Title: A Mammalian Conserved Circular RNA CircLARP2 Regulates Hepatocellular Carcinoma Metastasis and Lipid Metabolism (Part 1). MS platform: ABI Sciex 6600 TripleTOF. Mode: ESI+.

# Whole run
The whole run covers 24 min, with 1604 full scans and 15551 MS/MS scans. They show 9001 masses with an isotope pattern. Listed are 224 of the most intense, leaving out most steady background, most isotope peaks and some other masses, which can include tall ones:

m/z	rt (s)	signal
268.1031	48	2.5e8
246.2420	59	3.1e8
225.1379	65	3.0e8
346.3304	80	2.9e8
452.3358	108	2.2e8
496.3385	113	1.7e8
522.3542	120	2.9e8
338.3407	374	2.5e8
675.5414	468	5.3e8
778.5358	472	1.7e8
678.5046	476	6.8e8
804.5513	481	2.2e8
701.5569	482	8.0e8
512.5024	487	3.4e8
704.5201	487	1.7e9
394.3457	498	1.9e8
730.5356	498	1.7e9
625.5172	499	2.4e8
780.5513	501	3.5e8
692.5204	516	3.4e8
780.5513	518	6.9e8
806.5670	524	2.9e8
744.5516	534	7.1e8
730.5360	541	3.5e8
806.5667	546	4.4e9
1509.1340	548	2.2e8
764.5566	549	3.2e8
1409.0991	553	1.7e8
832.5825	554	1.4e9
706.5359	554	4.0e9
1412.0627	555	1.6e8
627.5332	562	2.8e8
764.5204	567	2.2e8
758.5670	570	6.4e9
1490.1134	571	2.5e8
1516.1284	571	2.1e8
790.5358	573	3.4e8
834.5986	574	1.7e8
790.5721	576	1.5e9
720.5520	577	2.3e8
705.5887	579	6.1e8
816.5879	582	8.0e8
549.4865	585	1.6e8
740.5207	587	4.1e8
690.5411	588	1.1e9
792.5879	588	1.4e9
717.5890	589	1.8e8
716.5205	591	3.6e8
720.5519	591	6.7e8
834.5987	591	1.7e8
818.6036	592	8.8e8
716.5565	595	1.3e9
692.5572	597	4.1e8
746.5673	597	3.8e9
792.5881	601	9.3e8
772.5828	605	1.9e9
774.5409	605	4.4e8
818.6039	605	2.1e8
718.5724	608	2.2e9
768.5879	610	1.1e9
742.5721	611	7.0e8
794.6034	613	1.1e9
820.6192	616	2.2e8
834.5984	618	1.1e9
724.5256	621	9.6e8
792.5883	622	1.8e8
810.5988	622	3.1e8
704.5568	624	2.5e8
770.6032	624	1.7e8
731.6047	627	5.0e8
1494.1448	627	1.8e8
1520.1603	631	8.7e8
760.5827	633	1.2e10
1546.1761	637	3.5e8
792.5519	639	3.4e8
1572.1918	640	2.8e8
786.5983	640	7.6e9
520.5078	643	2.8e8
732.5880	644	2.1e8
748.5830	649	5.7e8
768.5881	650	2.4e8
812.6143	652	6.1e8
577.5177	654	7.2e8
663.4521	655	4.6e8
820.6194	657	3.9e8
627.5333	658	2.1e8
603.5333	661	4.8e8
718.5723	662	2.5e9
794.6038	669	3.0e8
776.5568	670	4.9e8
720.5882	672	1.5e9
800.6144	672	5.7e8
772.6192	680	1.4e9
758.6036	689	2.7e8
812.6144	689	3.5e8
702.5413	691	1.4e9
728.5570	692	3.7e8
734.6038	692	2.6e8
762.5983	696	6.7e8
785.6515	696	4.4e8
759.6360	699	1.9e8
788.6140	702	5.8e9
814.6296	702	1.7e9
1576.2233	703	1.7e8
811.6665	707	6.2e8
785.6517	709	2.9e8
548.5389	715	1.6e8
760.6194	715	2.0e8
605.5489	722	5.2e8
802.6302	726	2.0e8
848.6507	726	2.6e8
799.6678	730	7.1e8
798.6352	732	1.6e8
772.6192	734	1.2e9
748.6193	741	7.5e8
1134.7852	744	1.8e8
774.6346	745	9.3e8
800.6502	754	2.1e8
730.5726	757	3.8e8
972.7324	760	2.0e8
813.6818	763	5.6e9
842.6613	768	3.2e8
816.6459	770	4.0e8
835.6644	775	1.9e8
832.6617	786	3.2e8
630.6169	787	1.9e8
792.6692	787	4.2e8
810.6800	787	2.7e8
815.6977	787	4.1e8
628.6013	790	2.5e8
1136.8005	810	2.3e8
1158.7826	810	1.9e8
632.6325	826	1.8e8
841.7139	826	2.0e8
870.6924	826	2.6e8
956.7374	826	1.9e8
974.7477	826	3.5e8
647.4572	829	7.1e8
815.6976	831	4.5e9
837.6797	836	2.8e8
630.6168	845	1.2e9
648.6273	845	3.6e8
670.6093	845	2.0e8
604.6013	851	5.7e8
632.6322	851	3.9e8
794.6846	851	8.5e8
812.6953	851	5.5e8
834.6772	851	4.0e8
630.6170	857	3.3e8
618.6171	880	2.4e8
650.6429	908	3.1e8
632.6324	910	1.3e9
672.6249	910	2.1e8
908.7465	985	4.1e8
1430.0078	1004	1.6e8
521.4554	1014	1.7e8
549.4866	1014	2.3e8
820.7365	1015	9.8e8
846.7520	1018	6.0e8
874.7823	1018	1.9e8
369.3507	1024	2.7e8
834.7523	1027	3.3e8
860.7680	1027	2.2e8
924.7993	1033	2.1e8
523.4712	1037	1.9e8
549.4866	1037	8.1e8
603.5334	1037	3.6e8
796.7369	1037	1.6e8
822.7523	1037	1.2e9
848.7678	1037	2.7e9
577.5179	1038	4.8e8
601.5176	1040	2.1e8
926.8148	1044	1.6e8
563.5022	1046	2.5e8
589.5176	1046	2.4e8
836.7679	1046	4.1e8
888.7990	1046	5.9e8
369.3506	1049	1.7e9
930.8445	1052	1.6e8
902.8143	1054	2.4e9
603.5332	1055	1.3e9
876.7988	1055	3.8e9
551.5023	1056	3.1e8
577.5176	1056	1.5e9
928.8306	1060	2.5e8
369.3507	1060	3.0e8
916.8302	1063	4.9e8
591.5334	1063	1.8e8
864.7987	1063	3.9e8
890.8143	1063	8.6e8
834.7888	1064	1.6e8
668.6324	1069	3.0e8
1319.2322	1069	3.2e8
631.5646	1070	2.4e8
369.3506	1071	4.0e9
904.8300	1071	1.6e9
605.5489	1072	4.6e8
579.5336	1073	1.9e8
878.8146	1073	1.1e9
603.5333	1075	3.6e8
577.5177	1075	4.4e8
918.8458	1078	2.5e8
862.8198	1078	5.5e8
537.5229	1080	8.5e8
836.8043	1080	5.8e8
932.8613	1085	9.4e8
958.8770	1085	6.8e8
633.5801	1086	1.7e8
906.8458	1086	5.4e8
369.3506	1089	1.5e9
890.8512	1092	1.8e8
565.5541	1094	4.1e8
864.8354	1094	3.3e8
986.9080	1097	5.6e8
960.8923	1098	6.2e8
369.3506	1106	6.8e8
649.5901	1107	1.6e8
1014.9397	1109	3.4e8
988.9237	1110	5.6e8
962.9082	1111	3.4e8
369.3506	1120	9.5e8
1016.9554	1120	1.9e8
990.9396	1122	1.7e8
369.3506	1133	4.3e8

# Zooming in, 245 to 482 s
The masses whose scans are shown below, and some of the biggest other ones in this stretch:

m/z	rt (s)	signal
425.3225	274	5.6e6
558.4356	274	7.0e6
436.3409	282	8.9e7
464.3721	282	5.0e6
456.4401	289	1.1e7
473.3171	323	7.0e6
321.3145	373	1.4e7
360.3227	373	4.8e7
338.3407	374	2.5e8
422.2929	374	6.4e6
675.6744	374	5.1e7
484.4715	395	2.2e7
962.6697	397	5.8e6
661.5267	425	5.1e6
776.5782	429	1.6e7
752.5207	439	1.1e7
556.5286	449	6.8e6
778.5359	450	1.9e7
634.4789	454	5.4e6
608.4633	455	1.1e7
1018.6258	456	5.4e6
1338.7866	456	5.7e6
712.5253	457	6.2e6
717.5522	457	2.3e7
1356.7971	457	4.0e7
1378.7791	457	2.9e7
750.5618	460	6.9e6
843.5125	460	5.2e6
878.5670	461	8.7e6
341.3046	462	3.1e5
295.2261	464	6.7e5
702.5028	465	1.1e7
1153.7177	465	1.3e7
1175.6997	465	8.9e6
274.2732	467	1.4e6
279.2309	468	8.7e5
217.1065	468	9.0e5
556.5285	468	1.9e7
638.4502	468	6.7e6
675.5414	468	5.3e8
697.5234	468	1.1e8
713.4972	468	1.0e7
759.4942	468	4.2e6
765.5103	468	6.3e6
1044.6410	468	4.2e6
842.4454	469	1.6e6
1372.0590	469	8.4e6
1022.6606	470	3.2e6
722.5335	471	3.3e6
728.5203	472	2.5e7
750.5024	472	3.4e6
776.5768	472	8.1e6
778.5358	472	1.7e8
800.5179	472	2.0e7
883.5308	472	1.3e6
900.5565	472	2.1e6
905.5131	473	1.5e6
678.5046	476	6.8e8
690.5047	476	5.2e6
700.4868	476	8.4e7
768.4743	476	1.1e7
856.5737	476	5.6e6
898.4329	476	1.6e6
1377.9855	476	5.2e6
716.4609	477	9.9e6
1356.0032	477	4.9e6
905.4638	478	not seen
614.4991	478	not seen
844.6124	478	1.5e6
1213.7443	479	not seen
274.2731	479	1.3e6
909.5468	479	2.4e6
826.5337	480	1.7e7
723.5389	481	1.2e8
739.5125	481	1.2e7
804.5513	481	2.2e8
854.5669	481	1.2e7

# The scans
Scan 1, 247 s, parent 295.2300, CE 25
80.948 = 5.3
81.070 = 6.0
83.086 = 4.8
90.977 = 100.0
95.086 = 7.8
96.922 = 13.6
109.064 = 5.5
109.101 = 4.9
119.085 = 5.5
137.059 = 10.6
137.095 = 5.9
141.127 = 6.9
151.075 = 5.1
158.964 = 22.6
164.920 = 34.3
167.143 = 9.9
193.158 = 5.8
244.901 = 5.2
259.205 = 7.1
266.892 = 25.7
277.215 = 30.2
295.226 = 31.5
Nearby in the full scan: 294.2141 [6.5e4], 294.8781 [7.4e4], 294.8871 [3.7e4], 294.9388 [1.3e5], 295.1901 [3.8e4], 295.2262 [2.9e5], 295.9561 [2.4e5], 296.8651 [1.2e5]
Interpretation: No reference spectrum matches. No confident formula. Fragments with one fitting formula: 95.086 C7H11+, 81.070 C6H9+.

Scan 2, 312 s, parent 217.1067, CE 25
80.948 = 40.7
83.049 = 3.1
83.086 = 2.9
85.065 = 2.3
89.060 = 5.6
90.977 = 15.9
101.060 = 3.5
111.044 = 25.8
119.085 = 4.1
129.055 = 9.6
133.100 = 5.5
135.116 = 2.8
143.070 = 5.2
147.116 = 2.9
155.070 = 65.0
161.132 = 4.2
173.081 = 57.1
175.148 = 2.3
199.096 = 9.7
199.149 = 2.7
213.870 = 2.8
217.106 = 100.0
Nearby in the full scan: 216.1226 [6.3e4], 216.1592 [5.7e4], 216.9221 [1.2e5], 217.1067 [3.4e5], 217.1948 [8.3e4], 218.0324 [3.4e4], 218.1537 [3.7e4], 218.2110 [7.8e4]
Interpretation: Likely formula C10H16O5 ([M+H]+, ion C10H17O5+). Confidence 0.79.
Ranked candidates:
0.29 Lactone G (AA-DEG), O=C1CCCCC(=O)OCCOCCO1 as [M+H]+
0.05 bis(2-hydroxyethyl) hexanedioate, O=C(CCCCC(=O)OCCO)OCCO as [M+H-H2O]+
0.66 none of these
Fragment ions:
m/z 217.106 C10H17O5+ (precursor)
m/z 173.081 C8H13O4+ (C2H4O lost)
m/z 155.070 C8H11O3+ (C2H6O2 lost)
m/z 143.070 C7H11O3+ (C3H6O2 lost)
m/z 129.055 C6H9O3+ (C4H8O2 lost)
m/z 119.085 C9H11+
m/z 111.044 C6H7O2+
m/z 101.060 C5H9O2+
m/z 89.060 C4H9O2+
m/z 83.086 C6H11+
m/z 83.049 C5H7O+

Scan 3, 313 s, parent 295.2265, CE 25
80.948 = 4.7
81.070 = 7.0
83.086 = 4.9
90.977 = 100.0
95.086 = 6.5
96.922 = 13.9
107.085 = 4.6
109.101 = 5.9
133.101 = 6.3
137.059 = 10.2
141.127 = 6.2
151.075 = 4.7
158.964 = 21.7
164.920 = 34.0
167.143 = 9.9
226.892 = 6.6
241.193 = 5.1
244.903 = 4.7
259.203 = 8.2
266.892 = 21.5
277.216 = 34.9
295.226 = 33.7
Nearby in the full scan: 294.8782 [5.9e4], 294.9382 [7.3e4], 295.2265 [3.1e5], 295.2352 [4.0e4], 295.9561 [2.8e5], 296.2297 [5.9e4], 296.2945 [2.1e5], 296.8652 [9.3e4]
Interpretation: Likely formula C18H30O3 ([M+H]+, ion C18H31O3+). Much of the strong signal is not assigned to this ion.

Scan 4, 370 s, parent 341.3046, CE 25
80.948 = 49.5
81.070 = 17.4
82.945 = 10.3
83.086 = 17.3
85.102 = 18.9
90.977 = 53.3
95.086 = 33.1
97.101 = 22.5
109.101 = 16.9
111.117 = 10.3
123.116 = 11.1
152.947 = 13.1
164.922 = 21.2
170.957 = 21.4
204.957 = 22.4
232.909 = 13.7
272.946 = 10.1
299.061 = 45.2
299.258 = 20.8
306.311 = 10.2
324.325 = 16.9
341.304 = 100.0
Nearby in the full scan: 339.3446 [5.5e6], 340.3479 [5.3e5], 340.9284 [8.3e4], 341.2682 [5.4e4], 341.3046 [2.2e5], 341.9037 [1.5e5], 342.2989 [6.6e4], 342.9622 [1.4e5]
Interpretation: Tentative composition C21H41O3+. The call may need more than this one scan.

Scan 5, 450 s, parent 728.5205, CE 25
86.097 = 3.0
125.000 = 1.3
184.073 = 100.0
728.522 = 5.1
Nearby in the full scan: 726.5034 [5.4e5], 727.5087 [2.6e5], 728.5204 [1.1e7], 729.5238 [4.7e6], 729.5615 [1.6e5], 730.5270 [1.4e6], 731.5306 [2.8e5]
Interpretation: [M+H]+ of PC 32:3, C40H74NO8P. Confidence 0.97.
Fragment ions:
m/z 728.522 C40H75NO8P+ (precursor)
m/z 184.073 C5H15NO4P+

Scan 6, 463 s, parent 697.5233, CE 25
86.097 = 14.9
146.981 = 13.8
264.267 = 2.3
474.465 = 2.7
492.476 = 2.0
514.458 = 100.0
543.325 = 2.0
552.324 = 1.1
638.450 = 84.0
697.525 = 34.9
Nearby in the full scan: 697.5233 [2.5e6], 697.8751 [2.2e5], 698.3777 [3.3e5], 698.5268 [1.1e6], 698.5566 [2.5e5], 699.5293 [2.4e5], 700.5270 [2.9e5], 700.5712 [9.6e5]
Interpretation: [M+Na]+ of SM 32:1;O2, C37H75N2O6P. Confidence 0.97.
Fragment ions:
m/z 697.525 C37H75N2NaO6P+ (precursor)
m/z 514.458 C32H61NNaO2+
m/z 146.981 C2H5NaO4P+
m/z 86.097 C5H12N+

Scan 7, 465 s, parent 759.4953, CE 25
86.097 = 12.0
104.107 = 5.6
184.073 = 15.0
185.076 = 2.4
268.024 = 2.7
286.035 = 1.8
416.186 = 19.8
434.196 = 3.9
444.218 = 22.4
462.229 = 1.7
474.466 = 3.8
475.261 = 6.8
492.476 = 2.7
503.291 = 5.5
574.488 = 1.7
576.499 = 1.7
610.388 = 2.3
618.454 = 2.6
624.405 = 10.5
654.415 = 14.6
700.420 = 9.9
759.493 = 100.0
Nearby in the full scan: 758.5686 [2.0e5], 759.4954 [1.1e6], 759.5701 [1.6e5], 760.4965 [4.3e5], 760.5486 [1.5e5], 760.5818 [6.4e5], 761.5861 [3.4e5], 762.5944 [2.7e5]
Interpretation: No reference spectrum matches. No confident formula. Fragments with one fitting formula: 104.107 C5H14NO+, 86.097 C5H12N+. Possible markers: 104.107 (choline).

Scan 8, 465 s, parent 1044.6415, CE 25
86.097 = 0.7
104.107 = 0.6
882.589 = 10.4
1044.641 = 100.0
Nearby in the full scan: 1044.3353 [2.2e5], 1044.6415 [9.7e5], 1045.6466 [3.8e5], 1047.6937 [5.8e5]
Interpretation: Tentatively CCCCCCCCCC=CCCC=CC(O)C(COC1OC(CO)C(OC2OC(CO)C(OC3OC(CO)C(O)C(O)C3O)C(O)C2O)C(O)C1O)NC(=O)CCCCCCCCCCCCCCC or a related isomer (C52H95NO18, [M+Na]+). Confidence 0.52. Class: Sphingolipids. This ion alone may not settle the call.
Fragment ions:
m/z 1044.641 C52H95NNaO18+ (precursor)
m/z 104.107 C5H14NO+
m/z 86.097 C5H12N+

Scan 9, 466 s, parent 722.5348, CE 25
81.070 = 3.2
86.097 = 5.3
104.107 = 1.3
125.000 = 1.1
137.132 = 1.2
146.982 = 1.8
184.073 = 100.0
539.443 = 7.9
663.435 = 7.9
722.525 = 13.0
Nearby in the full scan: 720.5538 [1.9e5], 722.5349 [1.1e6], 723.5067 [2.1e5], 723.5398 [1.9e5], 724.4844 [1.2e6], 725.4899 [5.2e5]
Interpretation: Tentatively the lipid PC 30:0;O (C38H76NO9P, [M+H]+). Confidence 0.73.
Fragment ions:
m/z 722.525 C38H77NO9P+ (precursor)
m/z 539.443 C29H64O6P+
m/z 184.073 C5H15NO4P+
m/z 86.097 C5H12N+

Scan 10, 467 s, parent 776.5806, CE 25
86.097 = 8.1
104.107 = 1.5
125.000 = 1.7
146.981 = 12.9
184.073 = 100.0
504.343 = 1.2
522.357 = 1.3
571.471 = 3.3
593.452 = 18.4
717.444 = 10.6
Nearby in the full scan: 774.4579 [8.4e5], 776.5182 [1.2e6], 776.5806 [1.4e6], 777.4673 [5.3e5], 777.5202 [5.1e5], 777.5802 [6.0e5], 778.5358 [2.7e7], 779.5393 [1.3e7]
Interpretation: Tentatively the lipid PC 34:1;O (C42H82NO9P, [M+H]+). Confidence 0.63.
Fragment ions:
m/z 184.073 C5H15NO4P+
m/z 86.097 C5H12N+

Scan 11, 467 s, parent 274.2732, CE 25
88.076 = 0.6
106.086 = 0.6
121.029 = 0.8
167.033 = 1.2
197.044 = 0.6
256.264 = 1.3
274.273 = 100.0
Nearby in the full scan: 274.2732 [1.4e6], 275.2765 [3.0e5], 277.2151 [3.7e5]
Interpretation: Composition C16H36NO2+; not identified further.

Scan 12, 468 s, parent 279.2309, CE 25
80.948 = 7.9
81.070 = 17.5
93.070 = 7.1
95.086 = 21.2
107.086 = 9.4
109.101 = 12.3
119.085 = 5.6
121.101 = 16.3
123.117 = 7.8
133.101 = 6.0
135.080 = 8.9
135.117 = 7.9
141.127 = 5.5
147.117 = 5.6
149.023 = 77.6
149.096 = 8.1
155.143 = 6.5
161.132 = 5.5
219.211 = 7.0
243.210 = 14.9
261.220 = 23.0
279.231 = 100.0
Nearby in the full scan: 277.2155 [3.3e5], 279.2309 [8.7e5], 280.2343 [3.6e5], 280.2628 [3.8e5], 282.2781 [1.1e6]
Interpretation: Composition C18H31O2+; not identified further. Confidence 1.00. Class: Fatty Acyls.
Fragment ions:
m/z 279.231 C18H31O2+ (precursor)
m/z 243.210 C18H27+ (2 H2O lost)
m/z 219.211 C16H27+ (C2H4O2 lost)
m/z 161.132 C12H17+
m/z 155.143 C10H19O+
m/z 149.096 C10H13O+
m/z 147.117 C11H15+
m/z 141.127 C9H17O+
m/z 135.117 C10H15+
m/z 135.080 C9H11O+
m/z 133.101 C10H13+
m/z 123.117 C9H15+
m/z 121.101 C9H13+
m/z 119.085 C9H11+
m/z 109.101 C8H13+
m/z 107.086 C8H11+
m/z 95.086 C7H11+
m/z 93.070 C7H9+
m/z 81.070 C6H9+

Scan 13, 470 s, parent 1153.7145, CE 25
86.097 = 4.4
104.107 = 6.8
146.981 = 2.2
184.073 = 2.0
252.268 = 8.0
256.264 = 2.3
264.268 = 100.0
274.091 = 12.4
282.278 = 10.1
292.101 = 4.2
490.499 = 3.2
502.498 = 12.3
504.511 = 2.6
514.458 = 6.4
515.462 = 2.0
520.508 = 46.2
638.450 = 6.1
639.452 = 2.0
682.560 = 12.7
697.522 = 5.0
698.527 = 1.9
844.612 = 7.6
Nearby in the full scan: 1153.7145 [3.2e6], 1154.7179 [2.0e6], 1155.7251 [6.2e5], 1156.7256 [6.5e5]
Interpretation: Tentatively GM3 d18:1/16:0, CCCCCCCCCCCCCC=CC(O)C(COC1OC(CO)C(OC2OC(CO)C(O)C(OC3(C(=O)O)CC(O)C(NC(C)=O)C(C(O)C(O)CO)O3)C2O)C(O)C1O)NC(=O)CCCCCCCCCCCCCCC or a related isomer (C57H104N2O21, [M+H]+). Confidence 0.57. Class: Sphingolipids.
Fragment ions:
m/z 697.522 C35H73N2O11+
m/z 502.498 C34H64NO+
m/z 274.091 C11H16NO7+
m/z 264.268 C18H34N+
m/z 252.268 C17H34N+
m/z 104.107 C5H14NO+
m/z 86.097 C5H12N+

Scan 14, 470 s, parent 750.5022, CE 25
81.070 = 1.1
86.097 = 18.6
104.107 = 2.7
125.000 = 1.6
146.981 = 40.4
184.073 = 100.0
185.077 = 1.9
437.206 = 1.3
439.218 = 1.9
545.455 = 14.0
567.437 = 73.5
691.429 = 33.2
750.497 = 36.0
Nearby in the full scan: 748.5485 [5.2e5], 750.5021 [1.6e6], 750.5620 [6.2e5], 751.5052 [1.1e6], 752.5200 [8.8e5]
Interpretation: This mass peaks at the same time as that of scan 5, and together they fit one molecule, C40H74NO8P, as [M+H]+ there and [M+Na]+ here. So this ion is probably C40H74NNaO8P+.
Fragment ions:
m/z 750.497 C40H74NNaO8P+ (precursor)
m/z 691.429 C37H65NaO8P+ (C3H9N lost)
m/z 146.981 C2H5NaO4P+
m/z 86.097 C5H12N+

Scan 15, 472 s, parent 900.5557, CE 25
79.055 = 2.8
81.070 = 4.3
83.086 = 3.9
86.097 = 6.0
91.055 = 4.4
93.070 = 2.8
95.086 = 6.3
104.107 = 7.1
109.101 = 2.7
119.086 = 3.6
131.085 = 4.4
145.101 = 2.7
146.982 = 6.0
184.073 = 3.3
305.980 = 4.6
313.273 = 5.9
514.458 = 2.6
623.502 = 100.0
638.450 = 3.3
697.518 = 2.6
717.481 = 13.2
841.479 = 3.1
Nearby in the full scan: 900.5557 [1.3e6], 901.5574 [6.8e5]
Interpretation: Tentatively the lipid PI 38:6 (C47H79O13P, [M+NH4]+). This ion alone may not settle the call. Confidence 0.67.
Fragment ions:
m/z 131.085 C10H11+
m/z 95.086 C7H11+
m/z 91.055 C7H7+
m/z 81.070 C6H9+

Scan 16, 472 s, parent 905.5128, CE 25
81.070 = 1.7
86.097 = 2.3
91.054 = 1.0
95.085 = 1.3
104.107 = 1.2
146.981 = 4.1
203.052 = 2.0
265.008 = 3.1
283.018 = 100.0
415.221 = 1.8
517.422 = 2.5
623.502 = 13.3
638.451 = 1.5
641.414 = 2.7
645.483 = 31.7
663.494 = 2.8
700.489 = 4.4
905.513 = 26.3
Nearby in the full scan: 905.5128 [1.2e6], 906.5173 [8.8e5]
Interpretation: Elutes with scan 15, and together they fit one molecule, C47H79O13P, as [M+NH4]+ there and [M+Na]+ here. [M+Na]+ of PI 38:6, C47H79O13P. Confidence 0.97.
Fragment ions:
m/z 905.513 C47H79NaO13P+ (precursor)
m/z 645.483 C34H71NaO7P+
m/z 283.018 C6H13NaO9P+
m/z 146.981 C2H5NaO4P+

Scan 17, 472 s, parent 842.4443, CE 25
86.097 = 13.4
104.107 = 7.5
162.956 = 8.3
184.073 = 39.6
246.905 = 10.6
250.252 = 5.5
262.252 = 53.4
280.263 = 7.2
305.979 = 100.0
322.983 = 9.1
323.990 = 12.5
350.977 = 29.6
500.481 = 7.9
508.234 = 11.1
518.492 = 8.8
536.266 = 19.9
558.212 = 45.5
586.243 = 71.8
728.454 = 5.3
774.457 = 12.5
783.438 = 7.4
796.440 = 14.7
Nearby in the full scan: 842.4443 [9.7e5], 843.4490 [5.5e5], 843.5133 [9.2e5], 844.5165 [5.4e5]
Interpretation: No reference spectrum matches. No confident formula. Losses from the precursor: CH2O2 to 796.440. Fragments with one fitting formula: 104.107 C5H14NO+, 86.097 C5H12N+.

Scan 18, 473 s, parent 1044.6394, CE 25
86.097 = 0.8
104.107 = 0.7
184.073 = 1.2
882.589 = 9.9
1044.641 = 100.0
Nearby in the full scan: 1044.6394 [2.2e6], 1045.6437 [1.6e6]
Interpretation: Tentatively iGb3Cer d18:0/16:2, CCCC=CCC=CCCCCCCCC(=O)NC(COC1OC(CO)C(OC2OC(CO)C(O)C(OC3OC(CO)C(O)C(O)C3O)C2O)C(O)C1O)C(O)CCCCCCCCCCCCCCC or a related isomer (C52H95NO18, [M+Na]+). Confidence 0.52. Class: Sphingolipids. This ion alone may not settle the call.
Fragment ions:
m/z 1044.641 C52H95NNaO18+ (precursor)
m/z 104.107 C5H14NO+
m/z 86.097 C5H12N+

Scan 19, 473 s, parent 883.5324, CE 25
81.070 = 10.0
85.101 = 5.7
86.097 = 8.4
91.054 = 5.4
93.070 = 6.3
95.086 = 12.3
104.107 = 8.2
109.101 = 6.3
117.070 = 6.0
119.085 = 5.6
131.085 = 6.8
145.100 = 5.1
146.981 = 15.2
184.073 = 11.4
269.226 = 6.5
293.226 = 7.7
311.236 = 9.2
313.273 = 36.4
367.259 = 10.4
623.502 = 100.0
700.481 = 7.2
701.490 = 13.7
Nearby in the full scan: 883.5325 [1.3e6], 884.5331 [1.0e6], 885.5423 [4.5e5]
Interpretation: Elutes with scan 16, and together they fit one molecule, C47H79O13P, as [M+Na]+ there and [M+H]+ here. Tentatively the lipid PI 38:6 (C47H79O13P, [M+H]+). This scan alone may not settle the call. Confidence 0.69.
Fragment ions:
m/z 701.490 C42H70O6P+
m/z 313.273 C19H37O3+
m/z 293.226 C22H29+
m/z 269.226 C20H29+
m/z 145.100 C11H13+
m/z 131.085 C10H11+
m/z 119.085 C9H11+
m/z 117.070 C9H9+
m/z 109.101 C8H13+
m/z 95.086 C7H11+
m/z 93.070 C7H9+
m/z 91.054 C7H7+
m/z 85.101 C6H13+
m/z 81.070 C6H9+

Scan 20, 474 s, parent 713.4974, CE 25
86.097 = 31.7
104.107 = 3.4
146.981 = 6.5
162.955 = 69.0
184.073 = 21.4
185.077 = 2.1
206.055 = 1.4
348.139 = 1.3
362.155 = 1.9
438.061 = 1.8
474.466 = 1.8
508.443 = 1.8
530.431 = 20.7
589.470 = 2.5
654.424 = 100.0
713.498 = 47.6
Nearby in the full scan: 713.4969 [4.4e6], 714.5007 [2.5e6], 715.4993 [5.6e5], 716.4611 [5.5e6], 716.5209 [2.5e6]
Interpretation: Elutes with scan 6, and together they fit one molecule, C37H75N2O6P, as [M+Na]+ there and [M+K]+ here. Likely the lipid SM 32:1;O2 (C37H75N2O6P, [M+K]+). This ion alone may not settle the call. Confidence 0.89.
Fragment ions:
m/z 713.498 C37H75KN2O6P+ (precursor)
m/z 654.424 C34H66KNO6P+ (C3H9N lost)
m/z 162.955 C2H5KO4P+
m/z 86.097 C5H12N+

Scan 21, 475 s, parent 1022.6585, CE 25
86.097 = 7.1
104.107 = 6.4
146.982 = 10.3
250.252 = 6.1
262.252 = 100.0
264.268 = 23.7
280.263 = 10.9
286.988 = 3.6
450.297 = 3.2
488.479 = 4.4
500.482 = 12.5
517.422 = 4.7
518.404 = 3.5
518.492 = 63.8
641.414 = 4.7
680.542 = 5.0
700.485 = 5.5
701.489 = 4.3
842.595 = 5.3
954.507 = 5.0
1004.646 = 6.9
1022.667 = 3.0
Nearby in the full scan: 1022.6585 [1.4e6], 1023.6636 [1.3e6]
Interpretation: Appears at about the same time as scan 8, and the two masses fit one molecule, C52H95NO18, as [M+Na]+ there and [M+H]+ here. The ion is then C52H96NO18+.
Ranked candidates for C52H95NO18 [M+H]+:
0.10 CCCCCCCCCC=CCCC=CC(O)C(COC1OC(CO)C(OC2OC(CO)C(OC3OC(CO)C(O)C(O)C3O)C(O)C2O)C(O)C1O)NC(=O)CCCCCCCCCCCCCCC
0.90 none of these
Fragment ions:
m/z 1022.667 C52H96NO18+ (precursor)
m/z 700.485 C34H70NO13+
m/z 518.492 C34H64NO2+
m/z 500.482 C34H62NO+
m/z 280.263 C18H34NO+
m/z 264.268 C18H34N+
m/z 262.252 C18H32N+
m/z 104.107 C5H14NO+
m/z 86.097 C5H12N+

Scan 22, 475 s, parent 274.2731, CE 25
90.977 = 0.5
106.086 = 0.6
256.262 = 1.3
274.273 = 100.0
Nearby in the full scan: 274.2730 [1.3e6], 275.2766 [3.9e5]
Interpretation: Tentative composition C16H36NO2+.

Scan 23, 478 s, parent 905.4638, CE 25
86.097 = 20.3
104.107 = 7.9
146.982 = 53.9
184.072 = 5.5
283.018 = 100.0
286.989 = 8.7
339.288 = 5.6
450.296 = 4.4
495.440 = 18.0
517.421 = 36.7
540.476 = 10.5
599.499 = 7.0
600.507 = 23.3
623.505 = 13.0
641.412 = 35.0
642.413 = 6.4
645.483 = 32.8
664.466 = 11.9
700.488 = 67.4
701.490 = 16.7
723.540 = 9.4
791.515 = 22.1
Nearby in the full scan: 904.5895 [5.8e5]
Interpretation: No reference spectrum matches. No confident formula. Fragments with one fitting formula: 104.107 C5H14NO+, 86.097 C5H12N+.

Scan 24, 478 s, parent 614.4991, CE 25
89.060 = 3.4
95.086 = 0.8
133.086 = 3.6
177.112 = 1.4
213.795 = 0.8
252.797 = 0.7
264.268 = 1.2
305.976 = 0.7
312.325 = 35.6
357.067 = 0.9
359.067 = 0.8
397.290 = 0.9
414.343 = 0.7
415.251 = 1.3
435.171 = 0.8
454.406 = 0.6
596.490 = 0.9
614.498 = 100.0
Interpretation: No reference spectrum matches. No confident formula. Fragments with one fitting formula: 133.086 C6H13O3+, 89.060 C4H9O2+.

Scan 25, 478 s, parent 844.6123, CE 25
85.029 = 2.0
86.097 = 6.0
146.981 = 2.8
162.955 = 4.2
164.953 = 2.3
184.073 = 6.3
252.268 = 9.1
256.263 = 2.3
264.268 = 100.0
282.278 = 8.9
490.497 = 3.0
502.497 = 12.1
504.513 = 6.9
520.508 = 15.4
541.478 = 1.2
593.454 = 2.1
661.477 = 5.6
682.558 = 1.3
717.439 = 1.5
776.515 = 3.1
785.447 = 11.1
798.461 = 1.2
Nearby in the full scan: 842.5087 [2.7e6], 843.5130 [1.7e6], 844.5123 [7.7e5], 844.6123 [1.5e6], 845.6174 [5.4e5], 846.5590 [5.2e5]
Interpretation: Likely the lipid Hex2Cer 34:1;O2 (C46H87NO13, [M+H-H2O]+). Confidence 0.75.
Fragment ions:
m/z 520.508 C34H66NO2+
m/z 504.513 C34H66NO+
m/z 502.497 C34H64NO+
m/z 264.268 C18H34N+
m/z 252.268 C17H34N+
m/z 86.097 C5H12N+

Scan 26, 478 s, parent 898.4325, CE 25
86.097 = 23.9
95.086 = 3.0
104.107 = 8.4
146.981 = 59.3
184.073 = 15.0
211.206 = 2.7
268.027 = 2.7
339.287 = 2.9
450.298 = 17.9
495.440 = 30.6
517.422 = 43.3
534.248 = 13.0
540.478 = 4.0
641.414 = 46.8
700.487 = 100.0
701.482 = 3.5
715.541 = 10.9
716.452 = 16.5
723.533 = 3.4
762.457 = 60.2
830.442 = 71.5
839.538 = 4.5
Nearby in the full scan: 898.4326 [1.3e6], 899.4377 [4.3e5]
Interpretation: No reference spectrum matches. No confident formula. Fragments with one fitting formula: 104.107 C5H14NO+, 86.097 C5H12N+.

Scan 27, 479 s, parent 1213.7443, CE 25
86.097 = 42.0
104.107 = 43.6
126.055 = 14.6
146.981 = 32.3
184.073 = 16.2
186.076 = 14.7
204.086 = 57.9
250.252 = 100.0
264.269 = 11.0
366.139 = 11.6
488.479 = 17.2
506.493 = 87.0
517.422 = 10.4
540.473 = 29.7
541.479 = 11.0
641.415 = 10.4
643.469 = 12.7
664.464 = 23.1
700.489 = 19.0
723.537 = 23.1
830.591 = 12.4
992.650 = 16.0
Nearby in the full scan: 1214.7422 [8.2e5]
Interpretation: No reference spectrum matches. No confident formula. Fragments with one fitting formula: 126.055 C6H8NO2+, 104.107 C5H14NO+, 86.097 C5H12N+. Possible markers: 104.107 (choline).

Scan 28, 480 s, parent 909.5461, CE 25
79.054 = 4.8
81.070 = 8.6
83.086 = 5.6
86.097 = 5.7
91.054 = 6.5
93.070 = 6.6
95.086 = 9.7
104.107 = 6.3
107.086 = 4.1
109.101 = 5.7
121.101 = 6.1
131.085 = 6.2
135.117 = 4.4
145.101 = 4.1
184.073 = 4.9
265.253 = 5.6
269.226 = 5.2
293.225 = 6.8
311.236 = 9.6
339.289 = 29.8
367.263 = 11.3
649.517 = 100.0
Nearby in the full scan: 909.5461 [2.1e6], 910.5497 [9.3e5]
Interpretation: Likely formula C49H81O13P ([M+H]+, ion C49H82O13P+). Confidence 0.76.
Fragment ions:
m/z 649.517 C36H74O7P+
m/z 367.263 C25H35O2+
m/z 339.289 C21H39O3+
m/z 311.236 C15H36O4P+
m/z 293.225 C15H34O3P+
m/z 269.226 C20H29+
m/z 265.253 C18H33O+
m/z 145.101 C11H13+
m/z 135.117 C10H15+
m/z 131.085 C10H11+
m/z 121.101 C9H13+
m/z 109.101 C8H13+
m/z 107.086 C8H11+
m/z 95.086 C7H11+
m/z 93.070 C7H9+
m/z 91.054 C7H7+
m/z 83.086 C6H11+
m/z 81.070 C6H9+
m/z 79.054 C6H7+

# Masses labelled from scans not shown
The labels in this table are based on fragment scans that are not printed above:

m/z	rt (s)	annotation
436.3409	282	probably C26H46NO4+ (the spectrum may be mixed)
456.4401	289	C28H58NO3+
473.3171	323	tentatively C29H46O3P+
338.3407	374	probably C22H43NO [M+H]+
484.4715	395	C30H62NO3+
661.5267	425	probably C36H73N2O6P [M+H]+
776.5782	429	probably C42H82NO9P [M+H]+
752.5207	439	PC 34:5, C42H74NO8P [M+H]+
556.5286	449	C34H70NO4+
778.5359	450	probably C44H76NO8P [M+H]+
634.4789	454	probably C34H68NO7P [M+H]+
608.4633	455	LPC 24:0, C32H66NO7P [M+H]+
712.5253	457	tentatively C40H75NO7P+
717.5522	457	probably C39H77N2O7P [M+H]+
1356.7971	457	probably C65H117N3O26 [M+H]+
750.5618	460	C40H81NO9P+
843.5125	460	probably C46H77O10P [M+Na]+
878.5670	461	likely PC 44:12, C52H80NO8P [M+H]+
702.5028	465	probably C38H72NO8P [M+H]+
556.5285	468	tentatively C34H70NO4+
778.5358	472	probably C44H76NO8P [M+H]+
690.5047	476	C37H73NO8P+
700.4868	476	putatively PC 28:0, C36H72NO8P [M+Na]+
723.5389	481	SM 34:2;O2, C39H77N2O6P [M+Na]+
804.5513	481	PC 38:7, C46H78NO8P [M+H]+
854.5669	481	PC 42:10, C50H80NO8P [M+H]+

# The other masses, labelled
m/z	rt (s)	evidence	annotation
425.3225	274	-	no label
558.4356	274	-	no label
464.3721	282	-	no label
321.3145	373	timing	probably [M+H-NH3]+ of the molecule that gives 338.3407 (C22H43NO)
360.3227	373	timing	probably [M+Na]+ of the molecule that gives 338.3407 (C22H43NO)
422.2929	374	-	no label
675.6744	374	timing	probably [2M+H]+ of the molecule that gives 338.3407 (C22H43NO)
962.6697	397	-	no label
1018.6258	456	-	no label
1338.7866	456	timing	probably [M+H-H2O]+ of the molecule that gives 1356.7971 (C65H117N3O26)
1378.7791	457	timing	probably [M+Na]+ of the molecule that gives 1356.7971 (C65H117N3O26)
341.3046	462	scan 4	tentatively C21H41O3+
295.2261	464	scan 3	probably C18H30O3 [M+H]+ (the spectrum may be mixed)
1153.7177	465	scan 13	tentatively GM3 d18:1/16:0 or an isomer, C57H104N2O21 [M+H]+
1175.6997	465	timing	probably [M+Na]+ of the molecule that gives 1153.7177 (tentatively GM3 d18:1/16:0 or an isomer)
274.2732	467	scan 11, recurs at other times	probably C16H36NO2+ (perhaps background, or a peak's tail)
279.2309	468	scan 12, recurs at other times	C18H31O2+ (perhaps background, or a peak's tail)
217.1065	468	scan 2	probably C10H16O5 [M+H]+
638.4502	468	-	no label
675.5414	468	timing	probably [M+H]+ of the molecule that gives 697.5234 (SM 32:1;O2)
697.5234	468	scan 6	SM 32:1;O2, C37H75N2O6P [M+Na]+
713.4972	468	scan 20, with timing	probably [M+K]+ of the molecule that gives 697.5234 (SM 32:1;O2)
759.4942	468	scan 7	no label
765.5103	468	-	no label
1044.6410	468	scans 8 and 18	tentatively CCCCCCCCCC=CCCC=CC(O)C(COC1OC(CO)C(OC2OC(CO)C(OC3OC(CO)C(O)C(O)C3O)C(O)C2O)C(O)C1O)NC(=O)CCCCCCCCCCCCCCC or an isomer, C52H95NO18 [M+Na]+
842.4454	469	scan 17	no label
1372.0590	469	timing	probably [2M+Na]+ of the molecule that gives 697.5234 (SM 32:1;O2)
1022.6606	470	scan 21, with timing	probably [M+H]+ of the molecule that gives 1044.6410 (C52H95NO18)
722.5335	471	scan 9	tentatively PC 30:0;O, C38H76NO9P [M+H]+
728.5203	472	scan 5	PC 32:3, C40H74NO8P [M+H]+
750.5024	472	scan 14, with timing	probably [M+Na]+ of the molecule that gives 728.5203 (PC 32:3)
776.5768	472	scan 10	tentatively PC 34:1;O, C42H82NO9P [M+H]+
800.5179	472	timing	probably [M+Na]+ of the molecule that gives 778.5358 (C44H76NO8P)
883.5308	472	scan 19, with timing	probably [M+H]+ of the molecule that gives 905.5131 (PI 38:6)
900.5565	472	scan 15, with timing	probably [M+NH4]+ of the molecule that gives 905.5131 (PI 38:6)
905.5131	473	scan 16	PI 38:6, C47H79O13P [M+Na]+
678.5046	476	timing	probably [M+H]+ of the molecule that gives 700.4868 (putatively PC 28:0)
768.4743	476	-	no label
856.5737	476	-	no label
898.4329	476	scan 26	no label
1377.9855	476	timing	probably [2M+Na]+ of the molecule that gives 700.4868 (putatively PC 28:0)
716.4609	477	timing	probably [M+K]+ of the molecule that gives 700.4868 (putatively PC 28:0)
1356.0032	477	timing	probably [2M+H]+ of the molecule that gives 700.4868 (putatively PC 28:0)
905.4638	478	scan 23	no label
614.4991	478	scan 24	no label
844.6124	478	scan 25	likely Hex2Cer 34:1;O2, C46H87NO13 [M+H-H2O]+
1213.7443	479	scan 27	no label
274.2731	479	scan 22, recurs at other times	tentatively C16H36NO2+ (perhaps background, or a peak's tail)
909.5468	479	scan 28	probably C49H81O13P [M+H]+
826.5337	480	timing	probably [M+Na]+ of the molecule that gives 804.5513 (PC 38:7)
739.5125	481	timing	probably [M+K]+ of the molecule that gives 723.5389 (SM 34:2;O2)

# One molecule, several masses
- At 374 s, 4 masses probably come from one molecule, C22H43NO: 338.3407 [M+H]+, 360.3227 [M+Na]+, 675.6744 [2M+H]+ and 321.3145 [M+H-NH3]+.
- At 457 s, 3 masses probably come from one molecule, C65H117N3O26: 1356.7971 [M+H]+, 1378.7791 [M+Na]+ and 1338.7866 [M+H-H2O]+.
- At 465 s, 2 masses probably come from one molecule, tentatively GM3 d18:1/16:0 or an isomer (C57H104N2O21): 1153.7177 [M+H]+ and 1175.6997 [M+Na]+.
- At 468 s, 4 masses probably come from one molecule, SM 32:1;O2 (C37H75N2O6P): 697.5234 [M+Na]+, 675.5414 [M+H]+, 713.4972 [M+K]+ and 1372.0590 [2M+Na]+.
- At 468 s, 2 masses probably come from one molecule, tentatively CCCCCCCCCC=CCCC=CC(O)C(COC1OC(CO)C(OC2OC(CO)C(OC3OC(CO)C(O)C(O)C3O)C(O)C2O)C(O)C1O)NC(=O)CCCCCCCCCCCCCCC or an isomer (C52H95NO18): 1044.6410 [M+Na]+ and 1022.6606 [M+H]+.
- At 472 s, 2 masses probably come from one molecule, PC 32:3 (C40H74NO8P): 728.5203 [M+H]+ and 750.5024 [M+Na]+.
- At 472 s, 2 masses probably come from one molecule, C44H76NO8P: 778.5358 [M+H]+ and 800.5179 [M+Na]+.
- At 473 s, 3 masses probably come from one molecule, PI 38:6 (C47H79O13P): 905.5131 [M+Na]+, 883.5308 [M+H]+ and 900.5565 [M+NH4]+.
- At 476 s, 5 masses probably come from one molecule, putatively PC 28:0 (C36H72NO8P): 700.4868 [M+Na]+, 678.5046 [M+H]+, 716.4609 [M+K]+, 1356.0032 [2M+H]+ and 1377.9855 [2M+Na]+.
- At 481 s, 2 masses probably come from one molecule, PC 38:7 (C46H78NO8P): 804.5513 [M+H]+ and 826.5337 [M+Na]+.
- At 481 s, 2 masses probably come from one molecule, SM 34:2;O2 (C39H77N2O6P): 723.5389 [M+Na]+ and 739.5125 [M+K]+.